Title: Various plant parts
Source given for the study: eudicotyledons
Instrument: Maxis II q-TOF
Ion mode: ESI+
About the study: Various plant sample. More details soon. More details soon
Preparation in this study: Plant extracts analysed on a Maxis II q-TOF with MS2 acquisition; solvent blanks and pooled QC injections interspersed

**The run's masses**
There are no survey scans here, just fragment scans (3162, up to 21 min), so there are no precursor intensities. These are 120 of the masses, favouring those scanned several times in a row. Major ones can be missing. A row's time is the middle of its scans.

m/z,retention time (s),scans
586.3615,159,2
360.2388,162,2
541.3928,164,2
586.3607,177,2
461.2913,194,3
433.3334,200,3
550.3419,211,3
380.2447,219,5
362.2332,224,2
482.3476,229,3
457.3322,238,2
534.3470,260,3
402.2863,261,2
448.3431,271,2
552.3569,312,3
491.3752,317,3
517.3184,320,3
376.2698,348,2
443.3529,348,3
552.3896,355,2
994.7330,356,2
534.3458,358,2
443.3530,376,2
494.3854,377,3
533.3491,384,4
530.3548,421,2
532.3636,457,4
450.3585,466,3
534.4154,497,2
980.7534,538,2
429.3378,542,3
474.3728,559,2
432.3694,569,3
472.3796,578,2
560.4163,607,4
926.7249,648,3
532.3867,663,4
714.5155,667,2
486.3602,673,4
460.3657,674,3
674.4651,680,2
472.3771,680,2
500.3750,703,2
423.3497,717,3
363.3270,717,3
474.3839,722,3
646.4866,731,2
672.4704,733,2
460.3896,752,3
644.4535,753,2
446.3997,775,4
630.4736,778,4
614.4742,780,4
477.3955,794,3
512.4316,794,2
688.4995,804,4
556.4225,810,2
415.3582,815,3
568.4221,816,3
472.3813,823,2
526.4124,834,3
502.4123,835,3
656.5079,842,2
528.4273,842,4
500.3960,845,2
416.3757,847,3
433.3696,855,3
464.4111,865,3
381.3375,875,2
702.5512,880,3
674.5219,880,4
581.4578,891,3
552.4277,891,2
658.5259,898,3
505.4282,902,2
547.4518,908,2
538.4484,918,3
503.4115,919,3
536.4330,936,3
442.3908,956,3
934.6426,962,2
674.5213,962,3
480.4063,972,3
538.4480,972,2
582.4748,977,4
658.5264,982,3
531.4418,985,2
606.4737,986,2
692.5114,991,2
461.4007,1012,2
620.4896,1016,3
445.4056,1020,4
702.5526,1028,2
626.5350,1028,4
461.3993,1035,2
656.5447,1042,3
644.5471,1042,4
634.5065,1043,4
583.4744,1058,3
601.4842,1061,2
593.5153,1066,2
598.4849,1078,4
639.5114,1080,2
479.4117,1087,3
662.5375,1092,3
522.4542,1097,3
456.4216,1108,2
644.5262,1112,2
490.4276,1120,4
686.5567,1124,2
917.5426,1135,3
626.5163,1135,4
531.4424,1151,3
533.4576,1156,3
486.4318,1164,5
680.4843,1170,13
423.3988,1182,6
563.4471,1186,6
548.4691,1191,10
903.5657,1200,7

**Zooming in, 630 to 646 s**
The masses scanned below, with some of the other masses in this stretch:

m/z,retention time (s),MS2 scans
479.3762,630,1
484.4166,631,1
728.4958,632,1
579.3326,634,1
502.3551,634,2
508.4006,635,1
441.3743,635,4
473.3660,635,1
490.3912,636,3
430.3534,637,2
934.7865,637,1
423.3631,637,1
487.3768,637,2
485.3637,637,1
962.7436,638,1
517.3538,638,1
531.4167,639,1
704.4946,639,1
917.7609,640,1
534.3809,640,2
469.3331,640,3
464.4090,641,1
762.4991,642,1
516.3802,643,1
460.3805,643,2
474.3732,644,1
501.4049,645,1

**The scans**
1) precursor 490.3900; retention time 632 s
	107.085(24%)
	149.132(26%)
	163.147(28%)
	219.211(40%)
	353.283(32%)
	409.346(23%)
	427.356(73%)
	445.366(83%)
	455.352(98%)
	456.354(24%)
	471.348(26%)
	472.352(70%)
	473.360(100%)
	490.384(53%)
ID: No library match. No formula scored well. Losses from the precursor: H2O + NH3 to 455.352. Low-mass fragments fit 107.085 C8H11+.

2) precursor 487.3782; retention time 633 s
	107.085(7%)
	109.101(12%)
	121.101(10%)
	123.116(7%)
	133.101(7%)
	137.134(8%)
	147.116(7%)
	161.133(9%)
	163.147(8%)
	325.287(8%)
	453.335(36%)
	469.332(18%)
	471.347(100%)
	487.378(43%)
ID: Tentative composition C31H51O4+.
Peak assignments:
m/z 487.378 C31H51O4+ precursor
m/z 471.347 C30H47O4+
m/z 137.134 C10H17+
m/z 109.101 C8H13+
m/z 107.085 C8H11+

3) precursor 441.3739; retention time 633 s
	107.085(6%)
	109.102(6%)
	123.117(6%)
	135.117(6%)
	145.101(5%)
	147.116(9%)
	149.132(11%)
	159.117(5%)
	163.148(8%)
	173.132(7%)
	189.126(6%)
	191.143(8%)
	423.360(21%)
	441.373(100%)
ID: Ion formula C30H49O2+; adduct and structure open.
Peak assignments:
m/z 441.373 C30H49O2+ precursor
m/z 191.143 C13H19O+
m/z 173.132 C13H17+
m/z 145.101 C11H13+
m/z 109.102 C8H13+
m/z 107.085 C8H11+

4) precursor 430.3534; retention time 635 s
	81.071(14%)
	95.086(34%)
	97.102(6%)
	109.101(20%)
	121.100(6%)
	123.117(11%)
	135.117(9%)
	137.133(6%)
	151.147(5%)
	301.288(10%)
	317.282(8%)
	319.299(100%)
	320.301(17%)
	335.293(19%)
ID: Ion C24H48NO5+, likely [M+NH4]+ of C24H44O5; structure open.
Peak assignments:
m/z 319.299 C22H39O+
m/z 301.288 C22H37+
m/z 137.133 C10H17+
m/z 109.101 C8H13+
m/z 97.102 C7H13+
m/z 95.086 C7H11+
m/z 81.071 C6H9+

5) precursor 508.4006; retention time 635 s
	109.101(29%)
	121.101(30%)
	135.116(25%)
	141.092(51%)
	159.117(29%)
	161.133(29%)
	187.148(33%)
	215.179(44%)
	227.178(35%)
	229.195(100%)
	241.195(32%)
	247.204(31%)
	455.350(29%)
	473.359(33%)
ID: Ion C30H54NO5+, likely [M+NH4]+ of C30H50O5; structure open.
Peak assignments:
m/z 241.195 C18H25+
m/z 229.195 C17H25+
m/z 215.179 C16H23+
m/z 187.148 C14H19+
m/z 141.092 C8H13O2+
m/z 109.101 C8H13+

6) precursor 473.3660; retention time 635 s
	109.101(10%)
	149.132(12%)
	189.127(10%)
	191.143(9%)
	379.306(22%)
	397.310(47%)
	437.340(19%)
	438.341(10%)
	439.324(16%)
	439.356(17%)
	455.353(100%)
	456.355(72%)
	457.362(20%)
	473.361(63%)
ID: Ion C30H49O4+, likely [M+H]+ of C30H48O4; structure open. A better scan would help confirm this.
Structure candidates for C30H48O4 [M+H]+, most likely first:
Wilfolic acid C, CC1C(=O)C(O)CC2C1(C)CCC1C2(C)CCC2(C)C3CC(C)(C(=O)O)CCC3(C)CCC12C 14%
other 86%
Peak assignments:
m/z 473.361 C30H49O4+ precursor
m/z 455.353 C30H47O3+
m/z 439.324 C29H43O3+
m/z 437.340 C30H45O2+
m/z 397.310 C27H41O2+
m/z 191.143 C13H19O+
m/z 109.101 C8H13+

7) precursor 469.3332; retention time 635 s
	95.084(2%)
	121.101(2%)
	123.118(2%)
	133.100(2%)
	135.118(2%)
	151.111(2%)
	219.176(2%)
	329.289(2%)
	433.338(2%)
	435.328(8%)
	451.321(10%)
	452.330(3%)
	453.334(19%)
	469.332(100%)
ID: Ion formula C30H45O4+; adduct and structure open. A better scan would help confirm this.

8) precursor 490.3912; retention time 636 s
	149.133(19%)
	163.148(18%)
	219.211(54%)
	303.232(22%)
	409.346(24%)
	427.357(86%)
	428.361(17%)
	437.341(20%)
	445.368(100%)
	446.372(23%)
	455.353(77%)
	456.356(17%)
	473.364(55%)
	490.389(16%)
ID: Ion formula C30H52NO4+; adduct and structure open.
Peak assignments:
m/z 490.389 C30H52NO4+ precursor
m/z 473.364 C30H49O4+
m/z 455.353 C30H47O3+
m/z 445.368 C29H49O3+
m/z 437.341 C30H45O2+
m/z 427.357 C29H47O2+
m/z 409.346 C29H45O+
m/z 303.232 C20H31O2+
m/z 219.211 C16H27+

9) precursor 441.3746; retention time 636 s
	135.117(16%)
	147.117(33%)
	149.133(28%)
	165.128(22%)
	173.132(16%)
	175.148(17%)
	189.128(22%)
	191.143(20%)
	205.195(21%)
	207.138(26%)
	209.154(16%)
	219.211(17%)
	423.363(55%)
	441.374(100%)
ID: Ion formula C30H49O2+; adduct and structure open.
Peak assignments:
m/z 441.374 C30H49O2+ precursor
m/z 423.363 C30H47O+
m/z 219.211 C16H27+
m/z 209.154 C13H21O2+
m/z 207.138 C13H19O2+
m/z 205.195 C15H25+
m/z 191.143 C13H19O+
m/z 189.128 C13H17O+
m/z 173.132 C13H17+
m/z 165.128 C11H17O+

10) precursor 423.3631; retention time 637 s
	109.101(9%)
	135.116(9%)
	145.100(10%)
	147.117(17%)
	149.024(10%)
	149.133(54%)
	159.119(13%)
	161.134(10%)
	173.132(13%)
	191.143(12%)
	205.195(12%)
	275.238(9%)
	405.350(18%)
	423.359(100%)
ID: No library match. No formula scored well. Low-mass fragments fit 109.101 C8H13+.

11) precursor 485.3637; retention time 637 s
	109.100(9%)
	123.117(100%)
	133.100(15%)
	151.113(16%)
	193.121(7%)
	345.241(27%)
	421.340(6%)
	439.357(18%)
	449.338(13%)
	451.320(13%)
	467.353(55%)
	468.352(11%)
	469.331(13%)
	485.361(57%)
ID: Ion formula C31H49O4+; adduct and structure open.
Peak assignments:
m/z 485.361 C31H49O4+ precursor
m/z 469.331 C30H45O4+
m/z 467.353 C31H47O3+
m/z 451.320 C30H43O3+
m/z 439.357 C30H47O2+
m/z 345.241 C22H33O3+
m/z 151.113 C10H15O+

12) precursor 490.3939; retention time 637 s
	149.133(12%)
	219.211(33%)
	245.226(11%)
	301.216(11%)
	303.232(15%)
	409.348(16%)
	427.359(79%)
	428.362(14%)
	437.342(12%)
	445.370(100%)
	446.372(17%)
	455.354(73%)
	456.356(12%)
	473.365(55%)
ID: Ion formula C30H52NO4+; adduct and structure open.
Peak assignments:
m/z 473.365 C30H49O4+
m/z 455.354 C30H47O3+
m/z 445.370 C29H49O3+
m/z 437.342 C30H45O2+
m/z 427.359 C29H47O2+
m/z 409.348 C29H45O+
m/z 303.232 C20H31O2+
m/z 301.216 C20H29O2+
m/z 245.226 C18H29+
m/z 219.211 C16H27+

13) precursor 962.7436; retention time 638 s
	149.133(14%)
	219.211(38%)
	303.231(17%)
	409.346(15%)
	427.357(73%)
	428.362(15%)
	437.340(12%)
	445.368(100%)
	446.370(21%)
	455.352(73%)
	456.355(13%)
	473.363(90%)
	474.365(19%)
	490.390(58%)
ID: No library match. No formula scored well.

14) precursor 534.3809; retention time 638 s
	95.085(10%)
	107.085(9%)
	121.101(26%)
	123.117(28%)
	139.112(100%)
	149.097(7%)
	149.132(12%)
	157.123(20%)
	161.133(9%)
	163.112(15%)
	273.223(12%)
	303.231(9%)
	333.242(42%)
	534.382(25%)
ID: Ion C31H52NO6+, likely [M+NH4]+ of C31H48O6; structure open.
Peak assignments:
m/z 534.382 C31H52NO6+ precursor
m/z 333.242 C21H33O3+
m/z 273.223 C19H29O+
m/z 163.112 C11H15O+
m/z 157.123 C9H17O2+
m/z 149.097 C10H13O+
m/z 139.112 C9H15O+
m/z 107.085 C8H11+
m/z 95.085 C7H11+

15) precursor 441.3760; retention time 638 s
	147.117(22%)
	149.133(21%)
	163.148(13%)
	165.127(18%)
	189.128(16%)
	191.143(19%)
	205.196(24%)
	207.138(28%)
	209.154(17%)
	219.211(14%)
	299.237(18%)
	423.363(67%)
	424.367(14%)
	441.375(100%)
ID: Ion formula C30H49O2+; adduct and structure open.
Peak assignments:
m/z 441.375 C30H49O2+ precursor
m/z 423.363 C30H47O+
m/z 299.237 C21H31O+
m/z 219.211 C16H27+
m/z 209.154 C13H21O2+
m/z 207.138 C13H19O2+
m/z 205.196 C15H25+
m/z 191.143 C13H19O+
m/z 189.128 C13H17O+
m/z 165.127 C11H17O+

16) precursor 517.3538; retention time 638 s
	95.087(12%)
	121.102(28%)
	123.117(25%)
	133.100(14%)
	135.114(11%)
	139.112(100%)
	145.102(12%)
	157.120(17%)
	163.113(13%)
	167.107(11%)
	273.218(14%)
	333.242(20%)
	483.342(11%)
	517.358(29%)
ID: Tentative composition C31H49O6+.
Peak assignments:
m/z 517.358 C31H49O6+ precursor
m/z 333.242 C21H33O3+
m/z 167.107 C10H15O2+
m/z 163.113 C11H15O+
m/z 145.102 C11H13+
m/z 139.112 C9H15O+
m/z 95.087 C7H11+

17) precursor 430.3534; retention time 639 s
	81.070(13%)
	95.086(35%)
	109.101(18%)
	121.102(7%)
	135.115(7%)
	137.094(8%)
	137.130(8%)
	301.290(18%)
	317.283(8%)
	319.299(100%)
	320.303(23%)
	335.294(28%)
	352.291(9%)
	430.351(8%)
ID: Ion C24H48NO5+, likely [M+NH4]+ of C24H44O5; structure open.
Peak assignments:
m/z 430.351 C24H48NO5+ precursor
m/z 335.294 C22H39O2+
m/z 319.299 C22H39O+
m/z 301.290 C22H37+
m/z 109.101 C8H13+
m/z 95.086 C7H11+
m/z 81.070 C6H9+

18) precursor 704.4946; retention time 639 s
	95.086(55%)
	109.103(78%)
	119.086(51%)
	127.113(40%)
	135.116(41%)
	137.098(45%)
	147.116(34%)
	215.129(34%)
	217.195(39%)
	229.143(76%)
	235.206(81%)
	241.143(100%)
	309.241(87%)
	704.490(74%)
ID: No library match. No formula scored well. Low-mass fragments fit 127.113 C8H15O+, 119.086 C9H11+, 95.086 C7H11+.

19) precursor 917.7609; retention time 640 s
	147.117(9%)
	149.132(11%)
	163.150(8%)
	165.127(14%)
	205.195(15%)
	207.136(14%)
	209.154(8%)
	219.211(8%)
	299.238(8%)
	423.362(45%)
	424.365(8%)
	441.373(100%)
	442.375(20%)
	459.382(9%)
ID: Tentative composition C60H101O6+.
Peak assignments:
m/z 459.382 C30H51O3+
m/z 441.373 C30H49O2+
m/z 423.362 C30H47O+
m/z 299.238 C21H31O+
m/z 219.211 C16H27+
m/z 209.154 C13H21O2+
m/z 205.195 C15H25+
m/z 165.127 C11H17O+

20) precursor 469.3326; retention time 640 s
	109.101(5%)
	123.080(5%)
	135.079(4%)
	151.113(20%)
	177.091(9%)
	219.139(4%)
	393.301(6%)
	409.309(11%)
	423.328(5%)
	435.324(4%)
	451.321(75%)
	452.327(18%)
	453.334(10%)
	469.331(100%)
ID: Ion formula C30H45O4+; adduct and structure open.
Peak assignments:
m/z 469.331 C30H45O4+ precursor
m/z 451.321 C30H43O3+
m/z 423.328 C29H43O2+
m/z 393.301 C24H41O4+
m/z 219.139 C14H19O2+
m/z 177.091 C11H13O2+
m/z 151.113 C10H15O+
m/z 123.080 C8H11O+
m/z 109.101 C8H13+

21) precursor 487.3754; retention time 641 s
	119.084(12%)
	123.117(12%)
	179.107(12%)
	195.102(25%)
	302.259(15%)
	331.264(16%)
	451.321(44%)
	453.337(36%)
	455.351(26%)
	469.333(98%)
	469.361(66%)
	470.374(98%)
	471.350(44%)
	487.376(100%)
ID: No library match. No formula scored well. Losses from the precursor: CH4O to 455.351.

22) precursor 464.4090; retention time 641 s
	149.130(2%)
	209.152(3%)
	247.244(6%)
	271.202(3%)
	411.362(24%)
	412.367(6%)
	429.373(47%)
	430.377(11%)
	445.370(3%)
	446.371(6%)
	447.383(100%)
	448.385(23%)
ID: Ion C29H54NO3+, likely [M+NH4]+ of C29H50O3; structure open.
Peak assignments:
m/z 447.383 C29H51O3+
m/z 429.373 C29H49O2+
m/z 411.362 C29H47O+
m/z 247.244 C18H31+

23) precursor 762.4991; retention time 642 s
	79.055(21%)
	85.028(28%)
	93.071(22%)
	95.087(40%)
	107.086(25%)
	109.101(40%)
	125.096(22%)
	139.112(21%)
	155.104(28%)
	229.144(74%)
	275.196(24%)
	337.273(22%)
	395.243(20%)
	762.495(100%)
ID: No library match. No formula scored well. Low-mass fragments fit 107.086 C8H11+, 95.087 C7H11+, 93.071 C7H9+, 79.055 C6H7+.

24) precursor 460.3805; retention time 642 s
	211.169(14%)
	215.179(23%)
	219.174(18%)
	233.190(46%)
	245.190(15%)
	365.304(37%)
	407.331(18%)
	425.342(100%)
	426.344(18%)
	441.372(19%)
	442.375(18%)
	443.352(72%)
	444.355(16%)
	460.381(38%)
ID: Ion formula C29H50NO3+; adduct and structure open.
Peak assignments:
m/z 460.381 C29H50NO3+ precursor
m/z 443.352 C29H47O3+
m/z 425.342 C29H45O2+
m/z 407.331 C29H43O+
m/z 245.190 C17H25O+
m/z 233.190 C16H25O+
m/z 219.174 C15H23O+
m/z 211.169 C13H23O2+

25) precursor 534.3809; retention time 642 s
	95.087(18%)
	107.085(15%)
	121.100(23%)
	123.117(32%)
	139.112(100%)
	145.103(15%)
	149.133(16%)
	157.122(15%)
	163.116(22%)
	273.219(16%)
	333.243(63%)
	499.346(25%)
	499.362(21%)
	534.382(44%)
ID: Ion C31H52NO6+, likely [M+NH4]+ of C31H48O6; structure open.
Peak assignments:
m/z 534.382 C31H52NO6+ precursor
m/z 499.346 C31H47O5+
m/z 333.243 C21H33O3+
m/z 157.122 C9H17O2+
m/z 139.112 C9H15O+
m/z 107.085 C8H11+
m/z 95.087 C7H11+

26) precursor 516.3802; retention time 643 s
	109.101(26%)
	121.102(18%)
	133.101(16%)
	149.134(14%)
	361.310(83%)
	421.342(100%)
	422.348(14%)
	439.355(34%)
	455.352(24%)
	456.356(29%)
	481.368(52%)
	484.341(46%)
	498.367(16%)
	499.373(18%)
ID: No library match. No formula scored well.

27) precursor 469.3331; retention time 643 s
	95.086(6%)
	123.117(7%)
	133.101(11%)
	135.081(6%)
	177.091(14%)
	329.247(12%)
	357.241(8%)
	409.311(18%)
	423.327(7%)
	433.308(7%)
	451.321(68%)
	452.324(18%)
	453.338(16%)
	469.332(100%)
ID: Ion formula C30H45O4+; adduct and structure open.
Peak assignments:
m/z 469.332 C30H45O4+ precursor
m/z 451.321 C30H43O3+
m/z 423.327 C29H43O2+
m/z 409.311 C28H41O2+
m/z 329.247 C22H33O2+
m/z 177.091 C11H13O2+
m/z 135.081 C9H11O+
m/z 95.086 C7H11+

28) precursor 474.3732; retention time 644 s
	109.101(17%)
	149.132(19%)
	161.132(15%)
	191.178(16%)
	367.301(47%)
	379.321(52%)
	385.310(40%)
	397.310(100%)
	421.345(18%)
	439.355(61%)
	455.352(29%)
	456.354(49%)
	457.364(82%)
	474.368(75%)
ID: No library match. No formula scored well.

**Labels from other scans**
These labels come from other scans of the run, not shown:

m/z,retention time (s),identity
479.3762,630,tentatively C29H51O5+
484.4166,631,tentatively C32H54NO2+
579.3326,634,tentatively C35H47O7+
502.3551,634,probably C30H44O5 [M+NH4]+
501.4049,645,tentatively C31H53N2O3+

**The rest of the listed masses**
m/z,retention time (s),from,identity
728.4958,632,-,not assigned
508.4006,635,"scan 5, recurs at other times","probably C30H50O5 [M+NH4]+ (perhaps background, or a peak's tail)"
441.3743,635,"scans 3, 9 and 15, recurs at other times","C30H49O2+ (perhaps background, or a peak's tail)"
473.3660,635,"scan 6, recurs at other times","probably C30H48O4 [M+H]+ (perhaps background, or a peak's tail)"
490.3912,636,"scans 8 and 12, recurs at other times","C30H52NO4+ (perhaps background, or a peak's tail)"
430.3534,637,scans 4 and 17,probably C24H44O5 [M+NH4]+
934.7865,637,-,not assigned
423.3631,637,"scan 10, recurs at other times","not assigned (perhaps background, or a peak's tail)"
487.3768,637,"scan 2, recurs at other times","tentatively C31H51O4+ (perhaps background, or a peak's tail)"
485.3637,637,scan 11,C31H49O4+
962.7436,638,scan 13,not assigned
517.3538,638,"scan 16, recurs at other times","tentatively C31H49O6+ (perhaps background, or a peak's tail)"
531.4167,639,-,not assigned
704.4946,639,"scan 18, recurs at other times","not assigned (perhaps background, or a peak's tail)"
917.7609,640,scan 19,tentatively C60H101O6+
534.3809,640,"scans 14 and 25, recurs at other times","probably C31H48O6 [M+NH4]+ (perhaps background, or a peak's tail)"
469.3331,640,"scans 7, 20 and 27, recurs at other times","probably C30H45O4+ (perhaps background, or a peak's tail)"
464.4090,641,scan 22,probably C29H50O3 [M+NH4]+
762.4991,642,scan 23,not assigned
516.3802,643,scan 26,not assigned
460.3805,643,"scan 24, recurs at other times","C29H50NO3+ (perhaps background, or a peak's tail)"
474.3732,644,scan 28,not assigned